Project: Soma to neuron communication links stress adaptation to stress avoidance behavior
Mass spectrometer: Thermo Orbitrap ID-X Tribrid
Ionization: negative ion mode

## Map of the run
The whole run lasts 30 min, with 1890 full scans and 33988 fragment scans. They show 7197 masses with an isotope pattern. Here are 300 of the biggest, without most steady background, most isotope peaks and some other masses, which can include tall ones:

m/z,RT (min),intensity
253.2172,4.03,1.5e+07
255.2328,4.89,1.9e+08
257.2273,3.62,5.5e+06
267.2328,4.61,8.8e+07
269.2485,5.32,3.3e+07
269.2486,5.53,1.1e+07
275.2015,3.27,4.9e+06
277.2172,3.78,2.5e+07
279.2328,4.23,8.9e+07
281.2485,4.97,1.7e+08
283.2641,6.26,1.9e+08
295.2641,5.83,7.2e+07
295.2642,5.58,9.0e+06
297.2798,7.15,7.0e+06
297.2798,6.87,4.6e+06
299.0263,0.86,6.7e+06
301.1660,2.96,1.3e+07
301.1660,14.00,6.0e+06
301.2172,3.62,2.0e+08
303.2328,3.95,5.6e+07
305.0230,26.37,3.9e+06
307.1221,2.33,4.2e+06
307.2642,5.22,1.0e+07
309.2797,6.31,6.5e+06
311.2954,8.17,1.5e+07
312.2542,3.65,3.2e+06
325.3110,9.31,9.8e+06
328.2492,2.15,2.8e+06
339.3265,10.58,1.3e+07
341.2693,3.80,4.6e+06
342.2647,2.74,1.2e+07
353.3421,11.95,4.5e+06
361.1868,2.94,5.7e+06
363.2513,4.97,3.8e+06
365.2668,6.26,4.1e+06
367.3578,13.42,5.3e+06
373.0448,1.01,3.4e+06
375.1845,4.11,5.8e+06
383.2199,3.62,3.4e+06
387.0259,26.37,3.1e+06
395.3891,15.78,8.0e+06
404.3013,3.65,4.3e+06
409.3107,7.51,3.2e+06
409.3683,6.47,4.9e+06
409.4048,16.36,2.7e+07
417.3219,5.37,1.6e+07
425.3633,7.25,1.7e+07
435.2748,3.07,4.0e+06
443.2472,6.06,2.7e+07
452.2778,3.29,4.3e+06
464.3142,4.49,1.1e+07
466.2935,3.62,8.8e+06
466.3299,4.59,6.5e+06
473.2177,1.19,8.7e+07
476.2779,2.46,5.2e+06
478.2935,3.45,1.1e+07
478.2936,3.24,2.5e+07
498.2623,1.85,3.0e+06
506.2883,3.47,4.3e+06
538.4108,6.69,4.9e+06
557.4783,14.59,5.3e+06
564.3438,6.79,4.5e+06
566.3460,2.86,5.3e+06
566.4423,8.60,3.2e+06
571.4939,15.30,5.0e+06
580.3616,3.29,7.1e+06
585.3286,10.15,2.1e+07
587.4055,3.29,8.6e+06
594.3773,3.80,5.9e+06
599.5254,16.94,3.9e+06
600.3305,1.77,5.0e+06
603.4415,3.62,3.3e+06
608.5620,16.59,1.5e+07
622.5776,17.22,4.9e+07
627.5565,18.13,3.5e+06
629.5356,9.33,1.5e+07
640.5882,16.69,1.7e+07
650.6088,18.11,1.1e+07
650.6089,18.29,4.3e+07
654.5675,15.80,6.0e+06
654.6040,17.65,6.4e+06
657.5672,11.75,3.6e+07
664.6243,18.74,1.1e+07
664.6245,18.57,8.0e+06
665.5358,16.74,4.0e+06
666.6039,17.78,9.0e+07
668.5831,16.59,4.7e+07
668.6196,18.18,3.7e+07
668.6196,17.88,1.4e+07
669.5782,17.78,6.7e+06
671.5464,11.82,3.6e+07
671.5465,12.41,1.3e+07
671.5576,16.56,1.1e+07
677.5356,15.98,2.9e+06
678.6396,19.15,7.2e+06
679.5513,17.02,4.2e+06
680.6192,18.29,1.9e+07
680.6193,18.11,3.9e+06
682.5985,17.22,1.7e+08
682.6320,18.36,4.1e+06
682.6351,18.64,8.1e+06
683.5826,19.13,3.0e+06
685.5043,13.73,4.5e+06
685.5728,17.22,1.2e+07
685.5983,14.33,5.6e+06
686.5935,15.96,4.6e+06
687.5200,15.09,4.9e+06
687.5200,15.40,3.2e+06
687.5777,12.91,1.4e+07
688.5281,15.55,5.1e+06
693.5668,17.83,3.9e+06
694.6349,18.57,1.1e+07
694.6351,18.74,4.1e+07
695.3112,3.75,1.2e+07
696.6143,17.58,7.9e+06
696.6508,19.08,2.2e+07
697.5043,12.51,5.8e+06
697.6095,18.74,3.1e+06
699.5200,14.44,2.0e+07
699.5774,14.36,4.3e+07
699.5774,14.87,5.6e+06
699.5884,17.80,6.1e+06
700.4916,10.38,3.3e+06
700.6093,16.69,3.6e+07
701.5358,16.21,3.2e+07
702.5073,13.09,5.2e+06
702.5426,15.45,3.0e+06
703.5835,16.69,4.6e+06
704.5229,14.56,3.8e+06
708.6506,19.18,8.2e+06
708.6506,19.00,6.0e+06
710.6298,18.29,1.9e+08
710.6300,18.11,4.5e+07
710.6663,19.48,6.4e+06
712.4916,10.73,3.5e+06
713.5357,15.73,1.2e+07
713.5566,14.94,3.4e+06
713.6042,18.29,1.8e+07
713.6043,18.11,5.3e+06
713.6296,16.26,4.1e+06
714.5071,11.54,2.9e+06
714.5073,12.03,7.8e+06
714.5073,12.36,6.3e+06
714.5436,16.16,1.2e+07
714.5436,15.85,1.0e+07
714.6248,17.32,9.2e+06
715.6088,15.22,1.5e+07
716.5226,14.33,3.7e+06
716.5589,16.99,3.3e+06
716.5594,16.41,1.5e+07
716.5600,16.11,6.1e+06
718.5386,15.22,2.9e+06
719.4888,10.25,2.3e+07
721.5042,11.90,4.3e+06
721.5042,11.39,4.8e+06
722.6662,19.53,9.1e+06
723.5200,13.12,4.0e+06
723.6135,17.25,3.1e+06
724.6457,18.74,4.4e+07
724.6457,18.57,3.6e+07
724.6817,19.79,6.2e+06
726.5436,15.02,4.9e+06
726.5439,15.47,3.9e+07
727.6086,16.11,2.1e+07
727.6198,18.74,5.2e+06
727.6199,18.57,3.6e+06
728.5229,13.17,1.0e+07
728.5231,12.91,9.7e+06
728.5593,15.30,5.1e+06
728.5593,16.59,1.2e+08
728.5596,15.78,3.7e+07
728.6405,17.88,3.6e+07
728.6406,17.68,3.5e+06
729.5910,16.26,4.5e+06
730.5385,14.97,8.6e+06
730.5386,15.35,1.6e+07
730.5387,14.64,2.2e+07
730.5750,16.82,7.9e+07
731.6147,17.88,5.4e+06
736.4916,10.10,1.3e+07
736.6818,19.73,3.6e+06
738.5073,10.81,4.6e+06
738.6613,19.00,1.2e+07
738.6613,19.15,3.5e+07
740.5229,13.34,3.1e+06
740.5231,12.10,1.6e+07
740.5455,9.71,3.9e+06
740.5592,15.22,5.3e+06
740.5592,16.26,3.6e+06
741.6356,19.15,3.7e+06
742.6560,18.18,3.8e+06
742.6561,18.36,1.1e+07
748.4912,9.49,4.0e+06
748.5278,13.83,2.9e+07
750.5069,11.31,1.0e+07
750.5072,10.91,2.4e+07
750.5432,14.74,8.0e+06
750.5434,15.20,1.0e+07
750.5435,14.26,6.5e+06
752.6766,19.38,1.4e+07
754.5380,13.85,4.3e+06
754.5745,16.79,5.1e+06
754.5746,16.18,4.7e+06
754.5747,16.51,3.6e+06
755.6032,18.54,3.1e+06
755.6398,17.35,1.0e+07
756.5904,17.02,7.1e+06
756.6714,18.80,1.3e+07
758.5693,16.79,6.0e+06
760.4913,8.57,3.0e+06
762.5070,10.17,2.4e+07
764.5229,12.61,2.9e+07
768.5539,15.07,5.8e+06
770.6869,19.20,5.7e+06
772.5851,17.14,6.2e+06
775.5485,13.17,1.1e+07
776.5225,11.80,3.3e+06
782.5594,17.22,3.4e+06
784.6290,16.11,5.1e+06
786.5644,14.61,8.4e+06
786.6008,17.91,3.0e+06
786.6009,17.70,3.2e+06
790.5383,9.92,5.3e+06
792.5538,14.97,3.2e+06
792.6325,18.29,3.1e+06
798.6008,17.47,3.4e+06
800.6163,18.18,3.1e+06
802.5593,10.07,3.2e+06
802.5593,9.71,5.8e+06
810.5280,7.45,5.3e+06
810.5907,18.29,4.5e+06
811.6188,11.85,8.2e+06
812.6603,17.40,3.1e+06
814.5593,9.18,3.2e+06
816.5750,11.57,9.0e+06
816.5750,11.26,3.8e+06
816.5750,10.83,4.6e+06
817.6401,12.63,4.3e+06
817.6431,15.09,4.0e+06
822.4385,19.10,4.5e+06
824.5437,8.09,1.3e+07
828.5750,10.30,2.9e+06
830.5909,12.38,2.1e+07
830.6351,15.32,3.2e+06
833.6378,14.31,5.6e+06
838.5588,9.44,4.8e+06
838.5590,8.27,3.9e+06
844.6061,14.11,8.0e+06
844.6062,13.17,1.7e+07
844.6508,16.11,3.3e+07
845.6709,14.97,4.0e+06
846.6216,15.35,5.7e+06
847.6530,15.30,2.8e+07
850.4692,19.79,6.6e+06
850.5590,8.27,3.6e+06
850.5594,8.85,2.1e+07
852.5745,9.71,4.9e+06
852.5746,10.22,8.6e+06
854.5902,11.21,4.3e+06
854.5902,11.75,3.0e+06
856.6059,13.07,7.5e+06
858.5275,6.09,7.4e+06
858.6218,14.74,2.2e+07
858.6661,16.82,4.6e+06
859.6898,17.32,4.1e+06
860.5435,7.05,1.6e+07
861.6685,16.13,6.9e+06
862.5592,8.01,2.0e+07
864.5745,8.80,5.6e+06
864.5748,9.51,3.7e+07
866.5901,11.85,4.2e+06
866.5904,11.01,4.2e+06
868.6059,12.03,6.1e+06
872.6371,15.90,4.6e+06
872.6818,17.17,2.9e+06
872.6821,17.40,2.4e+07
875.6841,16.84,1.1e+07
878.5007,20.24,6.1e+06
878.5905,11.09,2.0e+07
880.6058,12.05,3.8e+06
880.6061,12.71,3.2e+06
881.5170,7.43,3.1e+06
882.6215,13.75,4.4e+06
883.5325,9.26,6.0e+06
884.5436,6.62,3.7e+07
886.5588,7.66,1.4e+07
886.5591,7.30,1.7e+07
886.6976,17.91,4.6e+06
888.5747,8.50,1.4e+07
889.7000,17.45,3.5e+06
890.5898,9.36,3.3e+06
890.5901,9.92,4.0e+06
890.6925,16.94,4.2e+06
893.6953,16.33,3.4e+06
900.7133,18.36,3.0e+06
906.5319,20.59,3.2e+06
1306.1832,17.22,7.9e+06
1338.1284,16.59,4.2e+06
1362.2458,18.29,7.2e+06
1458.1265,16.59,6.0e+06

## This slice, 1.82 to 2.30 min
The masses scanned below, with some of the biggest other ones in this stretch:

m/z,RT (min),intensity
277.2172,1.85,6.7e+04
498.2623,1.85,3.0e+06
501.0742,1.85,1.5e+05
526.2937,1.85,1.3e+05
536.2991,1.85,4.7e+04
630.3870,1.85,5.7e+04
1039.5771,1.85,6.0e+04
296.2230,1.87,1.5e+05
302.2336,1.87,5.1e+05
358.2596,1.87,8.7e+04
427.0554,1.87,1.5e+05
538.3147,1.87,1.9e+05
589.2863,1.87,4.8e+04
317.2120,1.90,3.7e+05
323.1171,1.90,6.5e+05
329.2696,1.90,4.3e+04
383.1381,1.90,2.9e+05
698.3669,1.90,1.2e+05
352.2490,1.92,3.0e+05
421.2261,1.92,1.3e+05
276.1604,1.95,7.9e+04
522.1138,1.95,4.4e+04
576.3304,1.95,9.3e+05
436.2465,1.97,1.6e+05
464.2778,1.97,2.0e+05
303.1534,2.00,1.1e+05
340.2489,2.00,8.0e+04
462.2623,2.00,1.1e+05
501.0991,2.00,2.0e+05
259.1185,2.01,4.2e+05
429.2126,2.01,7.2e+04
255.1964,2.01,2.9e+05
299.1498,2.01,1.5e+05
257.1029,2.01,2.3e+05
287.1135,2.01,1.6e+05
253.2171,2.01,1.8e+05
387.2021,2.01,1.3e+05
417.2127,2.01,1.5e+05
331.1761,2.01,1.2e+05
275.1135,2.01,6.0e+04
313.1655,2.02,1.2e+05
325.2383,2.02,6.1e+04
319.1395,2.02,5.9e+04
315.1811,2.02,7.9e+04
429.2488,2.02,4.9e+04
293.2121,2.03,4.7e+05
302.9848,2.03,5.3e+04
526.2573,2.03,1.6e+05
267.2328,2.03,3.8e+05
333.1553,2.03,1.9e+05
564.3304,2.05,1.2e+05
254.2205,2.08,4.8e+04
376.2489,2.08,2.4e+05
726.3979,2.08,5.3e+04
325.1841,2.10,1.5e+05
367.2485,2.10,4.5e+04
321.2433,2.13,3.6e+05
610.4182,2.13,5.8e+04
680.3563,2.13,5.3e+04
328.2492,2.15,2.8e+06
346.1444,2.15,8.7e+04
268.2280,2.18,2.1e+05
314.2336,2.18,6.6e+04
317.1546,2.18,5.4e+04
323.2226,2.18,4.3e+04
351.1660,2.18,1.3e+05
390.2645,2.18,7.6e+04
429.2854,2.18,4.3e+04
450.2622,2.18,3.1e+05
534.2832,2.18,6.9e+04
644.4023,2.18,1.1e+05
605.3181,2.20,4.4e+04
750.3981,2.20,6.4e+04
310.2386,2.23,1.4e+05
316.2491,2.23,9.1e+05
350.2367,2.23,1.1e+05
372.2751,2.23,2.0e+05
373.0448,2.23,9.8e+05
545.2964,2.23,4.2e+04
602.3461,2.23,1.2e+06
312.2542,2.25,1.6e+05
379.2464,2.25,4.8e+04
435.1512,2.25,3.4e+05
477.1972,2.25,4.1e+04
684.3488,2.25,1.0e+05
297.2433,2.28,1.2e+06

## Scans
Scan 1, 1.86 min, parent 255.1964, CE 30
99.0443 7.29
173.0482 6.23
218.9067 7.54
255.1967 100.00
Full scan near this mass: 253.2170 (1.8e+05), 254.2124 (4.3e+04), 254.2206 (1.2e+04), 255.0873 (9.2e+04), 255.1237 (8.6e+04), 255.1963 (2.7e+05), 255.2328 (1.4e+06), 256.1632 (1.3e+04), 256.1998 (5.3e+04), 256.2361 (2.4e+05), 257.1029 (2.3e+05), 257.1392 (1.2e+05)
Ion formula probably C15H27O3-. This scan alone may not settle the call. The spectrum may be mixed.

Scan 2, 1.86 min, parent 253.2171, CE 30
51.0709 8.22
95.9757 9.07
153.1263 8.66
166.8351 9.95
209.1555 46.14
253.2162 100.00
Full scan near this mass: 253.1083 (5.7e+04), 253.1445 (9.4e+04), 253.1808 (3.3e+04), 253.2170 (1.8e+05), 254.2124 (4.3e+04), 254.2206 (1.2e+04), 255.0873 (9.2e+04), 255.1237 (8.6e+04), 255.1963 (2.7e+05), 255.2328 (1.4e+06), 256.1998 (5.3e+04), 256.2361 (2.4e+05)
The ion is C16H29O2-. Confidence 0.92.
Assigned peaks: 209.1555: C13H21O2- (C3H8 lost); 253.2162: C16H29O2- precursor

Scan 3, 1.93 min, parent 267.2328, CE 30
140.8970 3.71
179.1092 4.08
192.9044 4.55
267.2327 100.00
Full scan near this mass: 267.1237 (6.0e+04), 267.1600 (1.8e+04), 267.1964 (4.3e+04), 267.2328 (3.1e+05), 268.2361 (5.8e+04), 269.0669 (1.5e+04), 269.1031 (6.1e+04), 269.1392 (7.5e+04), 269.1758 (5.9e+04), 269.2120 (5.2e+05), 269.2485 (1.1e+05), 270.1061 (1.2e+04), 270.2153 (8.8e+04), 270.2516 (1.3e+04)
The ion is C17H31O2-. This scan alone may not settle the call.

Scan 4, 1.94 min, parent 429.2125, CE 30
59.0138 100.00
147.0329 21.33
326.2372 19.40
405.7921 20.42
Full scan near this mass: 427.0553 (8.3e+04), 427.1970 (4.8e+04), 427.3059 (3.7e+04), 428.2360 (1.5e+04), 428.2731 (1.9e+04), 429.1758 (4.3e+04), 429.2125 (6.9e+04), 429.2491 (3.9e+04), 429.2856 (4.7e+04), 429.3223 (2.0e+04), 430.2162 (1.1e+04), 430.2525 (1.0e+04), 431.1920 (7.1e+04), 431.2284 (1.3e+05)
Ion formula probably C21H33O9-. This scan alone may not settle the call. Confidence 0.83. The spectrum may be mixed.
Assigned peaks: 59.0138: C2H3O2-

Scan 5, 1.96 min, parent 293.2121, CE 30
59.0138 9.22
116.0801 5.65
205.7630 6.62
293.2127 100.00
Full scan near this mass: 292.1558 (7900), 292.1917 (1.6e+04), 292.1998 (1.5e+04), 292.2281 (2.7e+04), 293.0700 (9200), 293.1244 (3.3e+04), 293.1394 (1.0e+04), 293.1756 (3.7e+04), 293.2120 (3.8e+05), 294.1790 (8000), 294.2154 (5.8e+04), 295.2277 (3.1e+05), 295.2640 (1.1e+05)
Ion formula probably C18H29O3-.

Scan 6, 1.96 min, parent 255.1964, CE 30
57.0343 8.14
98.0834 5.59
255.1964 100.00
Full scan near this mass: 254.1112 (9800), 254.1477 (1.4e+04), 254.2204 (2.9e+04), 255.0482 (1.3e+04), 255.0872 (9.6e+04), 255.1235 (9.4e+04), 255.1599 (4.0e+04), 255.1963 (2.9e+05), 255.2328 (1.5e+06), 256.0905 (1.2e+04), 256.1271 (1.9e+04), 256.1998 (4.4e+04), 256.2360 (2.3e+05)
The ion is C15H27O3-. This scan alone may not settle the call. Confidence 0.93. The spectrum may be mixed.
Assigned peaks: 57.0343: C3H5O-; 255.1964: C15H27O3- precursor

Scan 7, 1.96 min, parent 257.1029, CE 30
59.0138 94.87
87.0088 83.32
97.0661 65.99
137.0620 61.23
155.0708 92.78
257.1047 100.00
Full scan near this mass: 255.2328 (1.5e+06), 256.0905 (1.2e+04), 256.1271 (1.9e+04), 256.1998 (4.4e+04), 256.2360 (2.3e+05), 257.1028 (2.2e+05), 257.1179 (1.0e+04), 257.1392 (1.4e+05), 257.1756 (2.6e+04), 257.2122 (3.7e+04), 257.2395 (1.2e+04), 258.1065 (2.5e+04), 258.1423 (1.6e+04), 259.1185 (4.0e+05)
The ion is C12H17O6-. Confidence 0.97.
Assigned peaks: 59.0138: C2H3O2-; 87.0088: C3H3O3-; 97.0661: C6H9O-; 155.0708: C8H11O3-; 257.1047: C12H17O6- precursor

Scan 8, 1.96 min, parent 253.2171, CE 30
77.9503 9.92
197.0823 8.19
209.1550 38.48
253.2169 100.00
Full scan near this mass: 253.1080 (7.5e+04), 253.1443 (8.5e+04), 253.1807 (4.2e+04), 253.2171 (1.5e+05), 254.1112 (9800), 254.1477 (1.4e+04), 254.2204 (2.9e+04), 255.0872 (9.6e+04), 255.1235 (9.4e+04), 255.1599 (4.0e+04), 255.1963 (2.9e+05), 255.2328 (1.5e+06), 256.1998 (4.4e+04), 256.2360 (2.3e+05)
Ion C16H29O2-, likely [M-H]- of C16H30O2; structure open. Confidence 0.79. The spectrum may be mixed.
Assigned peaks: 209.1550: C13H21O2- (C3H8 lost); 253.2169: C16H29O2- precursor

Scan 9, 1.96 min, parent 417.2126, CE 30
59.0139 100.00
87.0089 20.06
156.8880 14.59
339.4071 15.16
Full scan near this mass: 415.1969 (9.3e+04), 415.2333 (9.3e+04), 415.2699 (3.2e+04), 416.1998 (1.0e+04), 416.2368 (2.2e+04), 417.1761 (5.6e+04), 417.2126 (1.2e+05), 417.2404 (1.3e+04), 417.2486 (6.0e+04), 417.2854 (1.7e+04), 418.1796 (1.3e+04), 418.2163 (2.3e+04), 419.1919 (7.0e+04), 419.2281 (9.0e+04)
Ion formula probably C20H33O9-. Confidence 0.87. The spectrum may be mixed.
Assigned peaks: 59.0139: C2H3O2-; 87.0089: C3H3O3-

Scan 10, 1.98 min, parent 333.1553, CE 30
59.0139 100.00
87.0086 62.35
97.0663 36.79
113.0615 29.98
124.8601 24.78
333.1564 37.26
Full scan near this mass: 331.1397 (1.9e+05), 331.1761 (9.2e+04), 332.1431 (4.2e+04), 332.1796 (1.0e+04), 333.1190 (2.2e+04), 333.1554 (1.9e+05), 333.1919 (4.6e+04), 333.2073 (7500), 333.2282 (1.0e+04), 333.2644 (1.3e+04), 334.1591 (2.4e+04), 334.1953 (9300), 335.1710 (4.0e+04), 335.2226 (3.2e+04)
The ion is C15H25O8-. Confidence 0.93.
Assigned peaks: 59.0139: C2H3O2-; 87.0086: C3H3O3-; 97.0663: C6H9O-; 113.0615: C6H9O2-; 333.1564: C15H25O8- precursor

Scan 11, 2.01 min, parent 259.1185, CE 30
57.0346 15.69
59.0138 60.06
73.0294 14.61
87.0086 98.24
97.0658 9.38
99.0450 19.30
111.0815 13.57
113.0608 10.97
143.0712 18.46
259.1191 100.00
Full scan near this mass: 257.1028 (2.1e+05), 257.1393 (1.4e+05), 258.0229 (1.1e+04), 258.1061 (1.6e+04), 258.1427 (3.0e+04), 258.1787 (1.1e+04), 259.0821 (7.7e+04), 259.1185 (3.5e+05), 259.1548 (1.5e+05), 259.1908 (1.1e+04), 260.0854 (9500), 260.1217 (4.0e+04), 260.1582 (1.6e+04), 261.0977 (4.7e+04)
The ion is C12H19O6-. Confidence 1.00.
Assigned peaks: 57.0346: C3H5O-; 59.0138: C2H3O2-; 73.0294: C3H5O2-; 87.0086: C3H3O3-; 97.0658: C6H9O-; 99.0450: C5H7O2-; 111.0815: C7H11O-; 113.0608: C6H9O2-; 143.0712: C7H11O3-; 259.1191: C12H19O6- precursor

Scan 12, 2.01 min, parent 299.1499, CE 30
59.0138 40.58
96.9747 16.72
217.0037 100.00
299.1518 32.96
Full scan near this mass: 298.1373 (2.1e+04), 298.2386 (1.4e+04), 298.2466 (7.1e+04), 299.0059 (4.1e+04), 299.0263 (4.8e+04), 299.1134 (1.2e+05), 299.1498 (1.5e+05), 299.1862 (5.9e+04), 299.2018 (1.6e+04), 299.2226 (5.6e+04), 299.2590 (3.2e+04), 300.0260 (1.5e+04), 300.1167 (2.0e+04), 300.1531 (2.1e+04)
Ion formula probably C15H23O6-. This ion alone may not settle the call. The spectrum may be mixed.

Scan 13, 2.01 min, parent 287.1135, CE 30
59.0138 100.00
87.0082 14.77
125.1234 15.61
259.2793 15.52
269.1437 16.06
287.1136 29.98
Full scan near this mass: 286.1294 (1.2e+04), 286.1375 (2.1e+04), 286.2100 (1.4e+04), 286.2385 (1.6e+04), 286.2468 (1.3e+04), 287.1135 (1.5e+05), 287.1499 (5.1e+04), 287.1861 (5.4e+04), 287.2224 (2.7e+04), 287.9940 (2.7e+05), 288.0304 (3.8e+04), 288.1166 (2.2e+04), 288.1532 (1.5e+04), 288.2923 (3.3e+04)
Ion formula probably C13H19O7-. Confidence 0.85.
Assigned peaks: 59.0138: C2H3O2-; 87.0082: C3H3O3-; 287.1136: C13H19O7- precursor

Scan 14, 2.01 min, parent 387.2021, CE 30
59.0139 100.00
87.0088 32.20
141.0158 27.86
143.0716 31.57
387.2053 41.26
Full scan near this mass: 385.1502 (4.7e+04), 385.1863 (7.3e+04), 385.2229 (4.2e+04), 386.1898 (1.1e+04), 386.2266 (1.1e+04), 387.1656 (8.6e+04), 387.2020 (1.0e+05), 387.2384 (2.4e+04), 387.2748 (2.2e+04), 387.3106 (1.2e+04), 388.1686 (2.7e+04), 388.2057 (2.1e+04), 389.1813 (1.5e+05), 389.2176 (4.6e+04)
Ion formula probably C19H31O8-. Confidence 0.57. The spectrum may be mixed.
Assigned peaks: 59.0139: C2H3O2-; 87.0088: C3H3O3-; 143.0716: C7H11O3-; 387.2053: C19H31O8- precursor

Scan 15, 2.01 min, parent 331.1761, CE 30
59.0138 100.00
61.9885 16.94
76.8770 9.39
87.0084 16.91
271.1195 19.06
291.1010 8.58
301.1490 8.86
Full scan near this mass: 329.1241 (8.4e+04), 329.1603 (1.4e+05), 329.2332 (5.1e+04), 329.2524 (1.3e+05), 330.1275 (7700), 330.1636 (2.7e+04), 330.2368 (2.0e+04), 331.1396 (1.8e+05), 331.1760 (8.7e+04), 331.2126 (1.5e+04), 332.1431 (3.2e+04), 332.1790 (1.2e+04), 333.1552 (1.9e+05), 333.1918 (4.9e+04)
The ion is C16H27O7-. Confidence 0.98.
Assigned peaks: 59.0138: C2H3O2-; 87.0084: C3H3O3-; 271.1195: C13H19O6- (C3H8O lost)

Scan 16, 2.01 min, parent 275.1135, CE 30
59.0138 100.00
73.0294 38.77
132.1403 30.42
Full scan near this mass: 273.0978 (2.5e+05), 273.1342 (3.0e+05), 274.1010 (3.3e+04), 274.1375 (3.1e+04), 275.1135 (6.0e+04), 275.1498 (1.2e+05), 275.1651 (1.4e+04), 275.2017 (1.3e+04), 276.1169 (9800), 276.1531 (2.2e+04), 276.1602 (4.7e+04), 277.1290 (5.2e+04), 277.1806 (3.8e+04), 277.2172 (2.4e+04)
The ion is C12H19O7-. Confidence 0.94.
Assigned peaks: 59.0138: C2H3O2-; 73.0294: C3H5O2-

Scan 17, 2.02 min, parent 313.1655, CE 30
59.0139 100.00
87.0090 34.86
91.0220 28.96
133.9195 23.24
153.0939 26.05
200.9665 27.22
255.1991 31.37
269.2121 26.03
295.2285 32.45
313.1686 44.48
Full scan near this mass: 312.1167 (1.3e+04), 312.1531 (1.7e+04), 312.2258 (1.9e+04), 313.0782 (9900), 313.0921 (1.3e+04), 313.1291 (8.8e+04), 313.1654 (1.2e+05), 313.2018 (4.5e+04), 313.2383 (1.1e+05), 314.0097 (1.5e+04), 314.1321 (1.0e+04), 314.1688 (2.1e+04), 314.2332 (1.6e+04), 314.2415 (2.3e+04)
Ion formula probably C16H25O6-. This scan alone may not settle the call. The spectrum may be mixed.

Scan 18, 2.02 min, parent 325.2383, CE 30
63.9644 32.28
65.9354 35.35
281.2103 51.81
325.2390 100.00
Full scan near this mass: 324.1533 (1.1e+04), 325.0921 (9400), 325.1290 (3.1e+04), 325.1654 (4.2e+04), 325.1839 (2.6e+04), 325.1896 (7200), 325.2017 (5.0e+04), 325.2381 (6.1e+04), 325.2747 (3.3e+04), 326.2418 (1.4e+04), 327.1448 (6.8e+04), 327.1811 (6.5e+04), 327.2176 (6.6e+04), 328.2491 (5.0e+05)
Ion formula probably C19H33O4-. This scan alone may not settle the call. The spectrum may be mixed.

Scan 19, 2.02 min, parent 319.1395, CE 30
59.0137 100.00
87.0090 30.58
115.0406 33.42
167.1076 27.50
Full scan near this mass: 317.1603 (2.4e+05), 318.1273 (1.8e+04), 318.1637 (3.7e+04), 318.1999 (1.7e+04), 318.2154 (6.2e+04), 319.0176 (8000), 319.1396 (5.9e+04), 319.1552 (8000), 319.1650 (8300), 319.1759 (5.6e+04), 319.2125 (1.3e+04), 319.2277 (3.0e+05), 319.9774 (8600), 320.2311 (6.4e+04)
The ion is C14H23O8-. Confidence 0.99.
Assigned peaks: 59.0137: C2H3O2-; 87.0090: C3H3O3-; 115.0406: C5H7O3-; 167.1076: C10H15O2-

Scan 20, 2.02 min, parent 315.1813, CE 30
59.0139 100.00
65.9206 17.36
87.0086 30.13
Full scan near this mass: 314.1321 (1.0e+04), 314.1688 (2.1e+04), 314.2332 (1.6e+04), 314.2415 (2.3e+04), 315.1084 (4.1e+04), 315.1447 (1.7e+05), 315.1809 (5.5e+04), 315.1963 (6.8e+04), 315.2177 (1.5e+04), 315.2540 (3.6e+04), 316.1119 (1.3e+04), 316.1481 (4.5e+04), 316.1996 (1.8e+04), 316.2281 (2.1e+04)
Ion formula probably C16H27O6-. Confidence 0.85. The spectrum may be mixed.
Assigned peaks: 59.0139: C2H3O2-; 87.0086: C3H3O3-

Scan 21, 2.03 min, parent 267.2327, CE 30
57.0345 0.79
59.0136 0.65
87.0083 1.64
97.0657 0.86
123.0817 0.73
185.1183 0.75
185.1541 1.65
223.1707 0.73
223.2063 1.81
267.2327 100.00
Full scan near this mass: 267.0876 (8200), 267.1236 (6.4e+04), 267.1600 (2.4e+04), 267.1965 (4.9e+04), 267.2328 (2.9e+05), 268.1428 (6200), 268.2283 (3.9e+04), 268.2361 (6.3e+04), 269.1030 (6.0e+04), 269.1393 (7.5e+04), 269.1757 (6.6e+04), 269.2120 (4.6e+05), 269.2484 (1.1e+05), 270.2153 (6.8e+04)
Ion C17H31O2-, likely [M-H]- of C17H32O2; structure open. Confidence 0.82.
Assigned peaks: 57.0345: C3H5O-; 59.0136: C2H3O2-; 97.0657: C6H9O-; 123.0817: C8H11O-; 185.1541: C11H21O2- (C6H10 lost); 223.1707: C14H23O2- (C3H8 lost); 223.2063: C15H27O- (C2H4O lost); 267.2327: C17H31O2- precursor

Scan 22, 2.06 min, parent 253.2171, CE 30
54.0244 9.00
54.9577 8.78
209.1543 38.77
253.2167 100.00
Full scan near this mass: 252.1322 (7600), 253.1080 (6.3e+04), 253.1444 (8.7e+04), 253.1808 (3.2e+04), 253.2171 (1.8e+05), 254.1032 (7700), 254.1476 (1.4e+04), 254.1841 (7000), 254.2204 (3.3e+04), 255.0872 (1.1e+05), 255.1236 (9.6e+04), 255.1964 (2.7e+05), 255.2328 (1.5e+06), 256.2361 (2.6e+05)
Ion C16H29O2-, likely [M-H]- of C16H30O2; structure open. Confidence 0.75.
Assigned peaks: 209.1543: C13H21O2- (C3H8 lost); 253.2167: C16H29O2- precursor

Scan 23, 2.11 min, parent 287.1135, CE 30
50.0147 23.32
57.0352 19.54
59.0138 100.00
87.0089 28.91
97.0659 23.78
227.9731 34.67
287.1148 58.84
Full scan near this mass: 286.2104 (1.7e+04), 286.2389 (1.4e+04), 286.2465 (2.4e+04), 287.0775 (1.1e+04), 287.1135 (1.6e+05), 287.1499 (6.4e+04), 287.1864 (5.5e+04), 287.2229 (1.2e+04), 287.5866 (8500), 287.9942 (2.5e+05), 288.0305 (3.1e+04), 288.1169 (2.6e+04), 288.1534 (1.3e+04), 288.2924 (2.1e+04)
Ion formula probably C13H19O7-. Confidence 0.56.
Assigned peaks: 57.0352: C3H5O-; 59.0138: C2H3O2-; 87.0089: C3H3O3-; 97.0659: C6H9O-; 287.1148: C13H19O7- precursor

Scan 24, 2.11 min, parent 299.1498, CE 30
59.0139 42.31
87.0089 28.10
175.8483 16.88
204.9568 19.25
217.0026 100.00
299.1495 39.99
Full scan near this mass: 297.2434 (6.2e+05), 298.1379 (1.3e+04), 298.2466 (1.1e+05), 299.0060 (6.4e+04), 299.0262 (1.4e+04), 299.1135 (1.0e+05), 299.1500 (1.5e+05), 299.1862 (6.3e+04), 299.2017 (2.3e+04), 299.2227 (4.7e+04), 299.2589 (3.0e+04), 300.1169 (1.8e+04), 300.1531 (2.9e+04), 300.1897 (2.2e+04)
Ion formula probably C15H23O6-. This ion alone may not settle the call. The spectrum may be mixed.

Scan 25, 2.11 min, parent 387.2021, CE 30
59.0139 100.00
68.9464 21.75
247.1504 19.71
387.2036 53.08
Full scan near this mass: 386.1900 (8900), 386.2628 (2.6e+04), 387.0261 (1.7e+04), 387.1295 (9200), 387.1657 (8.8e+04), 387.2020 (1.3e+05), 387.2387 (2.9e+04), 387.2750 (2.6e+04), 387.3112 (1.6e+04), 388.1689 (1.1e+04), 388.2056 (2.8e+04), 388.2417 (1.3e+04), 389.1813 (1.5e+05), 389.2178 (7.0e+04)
Ion formula probably C19H31O8-. Confidence 0.85. The spectrum may be mixed.
Assigned peaks: 59.0139: C2H3O2-; 387.2036: C19H31O8- precursor

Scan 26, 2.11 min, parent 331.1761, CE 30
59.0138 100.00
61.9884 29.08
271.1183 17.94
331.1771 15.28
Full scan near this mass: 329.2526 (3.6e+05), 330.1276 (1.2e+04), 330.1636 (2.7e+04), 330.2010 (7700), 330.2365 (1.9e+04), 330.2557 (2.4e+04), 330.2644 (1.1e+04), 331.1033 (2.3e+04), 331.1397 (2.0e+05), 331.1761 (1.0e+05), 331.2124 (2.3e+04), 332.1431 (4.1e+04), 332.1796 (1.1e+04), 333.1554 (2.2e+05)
The ion is C16H27O7-. This scan alone may not settle the call. Confidence 0.96. The spectrum may be mixed.
Assigned peaks: 59.0138: C2H3O2-; 271.1183: C13H19O6- (C3H8O lost); 331.1771: C16H27O7- precursor

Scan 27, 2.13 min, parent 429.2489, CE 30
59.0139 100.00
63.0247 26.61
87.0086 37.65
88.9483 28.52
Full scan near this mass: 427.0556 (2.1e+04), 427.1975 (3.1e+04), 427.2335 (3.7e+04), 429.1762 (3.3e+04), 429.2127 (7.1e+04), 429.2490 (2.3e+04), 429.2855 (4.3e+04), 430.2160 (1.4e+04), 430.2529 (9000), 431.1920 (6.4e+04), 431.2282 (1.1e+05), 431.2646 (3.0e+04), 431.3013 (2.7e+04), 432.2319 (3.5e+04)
Ion formula probably C22H37O8-. This scan alone may not settle the call. Confidence 0.86. The spectrum may be mixed.
Assigned peaks: 59.0139: C2H3O2-; 63.0247: C5H3-; 87.0086: C3H3O3-

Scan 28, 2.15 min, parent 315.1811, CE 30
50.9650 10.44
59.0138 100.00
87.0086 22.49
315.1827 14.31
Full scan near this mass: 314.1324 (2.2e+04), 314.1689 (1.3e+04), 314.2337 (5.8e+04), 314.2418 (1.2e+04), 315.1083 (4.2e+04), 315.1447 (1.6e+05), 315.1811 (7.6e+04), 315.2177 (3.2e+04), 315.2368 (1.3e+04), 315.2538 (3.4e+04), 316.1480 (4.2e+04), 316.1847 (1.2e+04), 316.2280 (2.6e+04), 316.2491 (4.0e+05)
The ion is C16H27O6-. Confidence 0.95.
Assigned peaks: 59.0138: C2H3O2-; 87.0086: C3H3O3-; 315.1827: C16H27O6- precursor

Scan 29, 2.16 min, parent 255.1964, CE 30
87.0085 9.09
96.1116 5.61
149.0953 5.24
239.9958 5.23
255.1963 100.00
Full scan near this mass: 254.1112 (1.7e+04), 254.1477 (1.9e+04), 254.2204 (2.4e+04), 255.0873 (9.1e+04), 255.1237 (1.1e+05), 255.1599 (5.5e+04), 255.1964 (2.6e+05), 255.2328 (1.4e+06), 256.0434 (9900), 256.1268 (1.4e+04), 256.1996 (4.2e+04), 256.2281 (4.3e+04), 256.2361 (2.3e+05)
The ion is C15H27O3-. The spectrum may be mixed.

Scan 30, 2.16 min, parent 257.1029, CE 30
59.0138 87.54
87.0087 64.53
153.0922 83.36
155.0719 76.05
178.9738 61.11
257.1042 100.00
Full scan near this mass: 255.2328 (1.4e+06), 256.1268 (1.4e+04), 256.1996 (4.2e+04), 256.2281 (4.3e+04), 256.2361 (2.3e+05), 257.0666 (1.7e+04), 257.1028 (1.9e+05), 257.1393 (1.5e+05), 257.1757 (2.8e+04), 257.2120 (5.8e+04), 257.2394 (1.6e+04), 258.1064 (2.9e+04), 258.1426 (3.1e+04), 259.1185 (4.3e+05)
The ion is C12H17O6-. Confidence 0.98.
Assigned peaks: 59.0138: C2H3O2-; 87.0087: C3H3O3-; 153.0922: C9H13O2-; 155.0719: C8H11O3-; 257.1042: C12H17O6- precursor

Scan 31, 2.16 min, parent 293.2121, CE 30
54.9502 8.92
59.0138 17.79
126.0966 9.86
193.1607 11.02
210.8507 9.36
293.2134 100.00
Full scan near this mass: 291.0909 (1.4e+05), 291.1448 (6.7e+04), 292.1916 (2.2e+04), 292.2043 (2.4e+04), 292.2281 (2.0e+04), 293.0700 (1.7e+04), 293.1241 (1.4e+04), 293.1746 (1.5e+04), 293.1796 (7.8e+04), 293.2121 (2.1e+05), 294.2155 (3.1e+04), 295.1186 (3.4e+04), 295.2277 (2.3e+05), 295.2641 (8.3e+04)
Ion formula probably C18H29O3-. Confidence 0.85.
Assigned peaks: 59.0138: C2H3O2-; 193.1607: C13H21O-; 293.2134: C18H29O3- precursor

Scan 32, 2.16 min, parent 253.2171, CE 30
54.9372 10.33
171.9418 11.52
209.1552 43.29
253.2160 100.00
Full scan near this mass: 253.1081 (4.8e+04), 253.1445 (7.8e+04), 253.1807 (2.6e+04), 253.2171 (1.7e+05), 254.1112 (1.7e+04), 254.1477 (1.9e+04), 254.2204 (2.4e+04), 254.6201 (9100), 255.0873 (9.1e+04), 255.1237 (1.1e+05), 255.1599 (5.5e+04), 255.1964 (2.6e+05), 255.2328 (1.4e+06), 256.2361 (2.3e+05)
The ion is C16H29O2-. Confidence 1.00.
Assigned peaks: 209.1552: C13H21O2- (C3H8 lost); 253.2160: C16H29O2- precursor

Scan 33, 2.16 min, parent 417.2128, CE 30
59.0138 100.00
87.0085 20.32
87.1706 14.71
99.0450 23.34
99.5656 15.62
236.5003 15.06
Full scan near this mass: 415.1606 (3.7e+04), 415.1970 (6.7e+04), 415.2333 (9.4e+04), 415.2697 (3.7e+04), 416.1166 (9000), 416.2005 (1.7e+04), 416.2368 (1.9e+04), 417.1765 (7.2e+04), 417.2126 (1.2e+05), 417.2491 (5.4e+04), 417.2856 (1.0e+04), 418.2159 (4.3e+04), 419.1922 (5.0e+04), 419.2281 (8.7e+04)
The ion is C20H33O9-. Confidence 0.92. The spectrum may be mixed.
Assigned peaks: 59.0138: C2H3O2-; 87.0085: C3H3O3-; 99.0450: C5H7O2-

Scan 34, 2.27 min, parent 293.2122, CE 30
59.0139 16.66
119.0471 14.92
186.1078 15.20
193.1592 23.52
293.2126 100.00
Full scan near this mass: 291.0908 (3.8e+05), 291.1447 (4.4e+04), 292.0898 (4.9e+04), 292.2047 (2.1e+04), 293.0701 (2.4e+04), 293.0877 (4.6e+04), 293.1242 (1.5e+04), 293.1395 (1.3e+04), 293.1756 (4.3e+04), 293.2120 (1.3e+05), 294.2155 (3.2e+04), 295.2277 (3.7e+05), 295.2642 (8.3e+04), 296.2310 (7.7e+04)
The ion is C18H29O3-. Confidence 0.91.
Assigned peaks: 59.0139: C2H3O2-; 193.1592: C13H21O-; 293.2126: C18H29O3- precursor

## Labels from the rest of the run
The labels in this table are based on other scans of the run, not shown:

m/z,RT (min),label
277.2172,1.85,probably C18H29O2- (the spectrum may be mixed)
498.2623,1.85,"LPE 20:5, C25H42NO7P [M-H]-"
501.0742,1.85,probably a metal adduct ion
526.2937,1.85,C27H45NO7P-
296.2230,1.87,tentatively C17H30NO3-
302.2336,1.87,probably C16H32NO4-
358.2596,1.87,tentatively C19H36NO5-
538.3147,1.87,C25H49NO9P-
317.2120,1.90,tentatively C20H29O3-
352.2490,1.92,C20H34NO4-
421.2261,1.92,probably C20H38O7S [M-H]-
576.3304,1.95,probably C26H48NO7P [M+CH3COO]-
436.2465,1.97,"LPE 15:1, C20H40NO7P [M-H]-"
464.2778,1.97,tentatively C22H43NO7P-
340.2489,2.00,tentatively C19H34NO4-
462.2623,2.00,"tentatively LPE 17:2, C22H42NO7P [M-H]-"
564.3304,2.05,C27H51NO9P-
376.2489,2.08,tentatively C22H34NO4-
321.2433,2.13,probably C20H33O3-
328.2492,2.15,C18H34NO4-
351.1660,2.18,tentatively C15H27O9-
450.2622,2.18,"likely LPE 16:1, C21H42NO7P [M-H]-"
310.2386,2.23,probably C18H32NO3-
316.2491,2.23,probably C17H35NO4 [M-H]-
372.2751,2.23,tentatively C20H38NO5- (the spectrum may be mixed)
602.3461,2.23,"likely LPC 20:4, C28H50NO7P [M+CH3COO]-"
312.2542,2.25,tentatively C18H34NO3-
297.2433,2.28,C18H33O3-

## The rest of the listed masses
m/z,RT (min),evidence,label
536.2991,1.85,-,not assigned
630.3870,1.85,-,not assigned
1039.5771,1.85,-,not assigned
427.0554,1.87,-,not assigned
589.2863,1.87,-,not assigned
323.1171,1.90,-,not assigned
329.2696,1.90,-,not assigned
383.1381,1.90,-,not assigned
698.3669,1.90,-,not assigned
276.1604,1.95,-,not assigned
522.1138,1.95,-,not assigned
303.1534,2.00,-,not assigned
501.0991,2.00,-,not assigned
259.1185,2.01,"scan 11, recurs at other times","C12H19O6- (perhaps background, or a peak's tail)"
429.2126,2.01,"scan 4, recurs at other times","tentatively C21H33O9- (the spectrum may be mixed) (perhaps background, or a peak's tail)"
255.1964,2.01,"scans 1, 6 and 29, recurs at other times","tentatively C15H27O3- (the spectrum may be mixed) (perhaps background, or a peak's tail)"
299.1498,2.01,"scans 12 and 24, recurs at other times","tentatively C15H23O6- (the spectrum may be mixed) (perhaps background, or a peak's tail)"
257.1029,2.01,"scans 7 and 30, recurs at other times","C12H17O6- (perhaps background, or a peak's tail)"
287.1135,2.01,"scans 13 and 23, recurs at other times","tentatively C13H19O7- (perhaps background, or a peak's tail)"
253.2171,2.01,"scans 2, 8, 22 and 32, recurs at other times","probably C16H30O2 [M-H]- (the spectrum may be mixed) (perhaps background, or a peak's tail)"
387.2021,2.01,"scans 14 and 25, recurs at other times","tentatively C19H31O8- (the spectrum may be mixed) (perhaps background, or a peak's tail)"
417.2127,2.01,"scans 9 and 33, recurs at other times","tentatively C20H33O9- (the spectrum may be mixed) (perhaps background, or a peak's tail)"
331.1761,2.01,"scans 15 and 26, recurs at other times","C16H27O7- (perhaps background, or a peak's tail)"
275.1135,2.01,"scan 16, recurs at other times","C12H19O7- (perhaps background, or a peak's tail)"
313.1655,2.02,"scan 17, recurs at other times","tentatively C16H25O6- (the spectrum may be mixed) (perhaps background, or a peak's tail)"
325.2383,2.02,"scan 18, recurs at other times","tentatively C19H33O4- (the spectrum may be mixed) (perhaps background, or a peak's tail)"
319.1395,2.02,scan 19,C14H23O8-
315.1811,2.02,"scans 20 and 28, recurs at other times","tentatively C16H27O6- (the spectrum may be mixed) (perhaps background, or a peak's tail)"
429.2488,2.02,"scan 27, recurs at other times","tentatively C22H37O8- (the spectrum may be mixed) (perhaps background, or a peak's tail)"
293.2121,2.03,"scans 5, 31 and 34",tentatively C18H29O3-
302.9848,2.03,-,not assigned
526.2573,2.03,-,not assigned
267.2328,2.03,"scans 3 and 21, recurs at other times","probably C17H32O2 [M-H]- (perhaps background, or a peak's tail)"
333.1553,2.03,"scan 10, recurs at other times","C15H25O8- (perhaps background, or a peak's tail)"
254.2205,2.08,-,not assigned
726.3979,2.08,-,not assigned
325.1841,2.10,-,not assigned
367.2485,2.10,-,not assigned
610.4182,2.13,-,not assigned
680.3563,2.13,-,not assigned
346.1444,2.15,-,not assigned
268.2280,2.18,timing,probably [M-H]- of the molecule that gives 328.2492 (C16H31NO2)
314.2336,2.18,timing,probably [M+HCOO]- of the molecule that gives 328.2492 (C16H31NO2)
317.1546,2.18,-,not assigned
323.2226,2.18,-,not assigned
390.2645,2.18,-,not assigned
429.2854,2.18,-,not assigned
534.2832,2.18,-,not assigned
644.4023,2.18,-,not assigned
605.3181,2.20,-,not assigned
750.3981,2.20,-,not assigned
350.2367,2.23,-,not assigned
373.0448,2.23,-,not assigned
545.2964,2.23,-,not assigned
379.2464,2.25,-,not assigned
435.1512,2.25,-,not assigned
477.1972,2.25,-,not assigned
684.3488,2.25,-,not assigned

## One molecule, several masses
- At 2.15 min, 3 masses probably come from one molecule, C16H31NO2: 328.2492 [M+CH3COO]-, 268.2280 [M-H]- and 314.2336 [M+HCOO]-.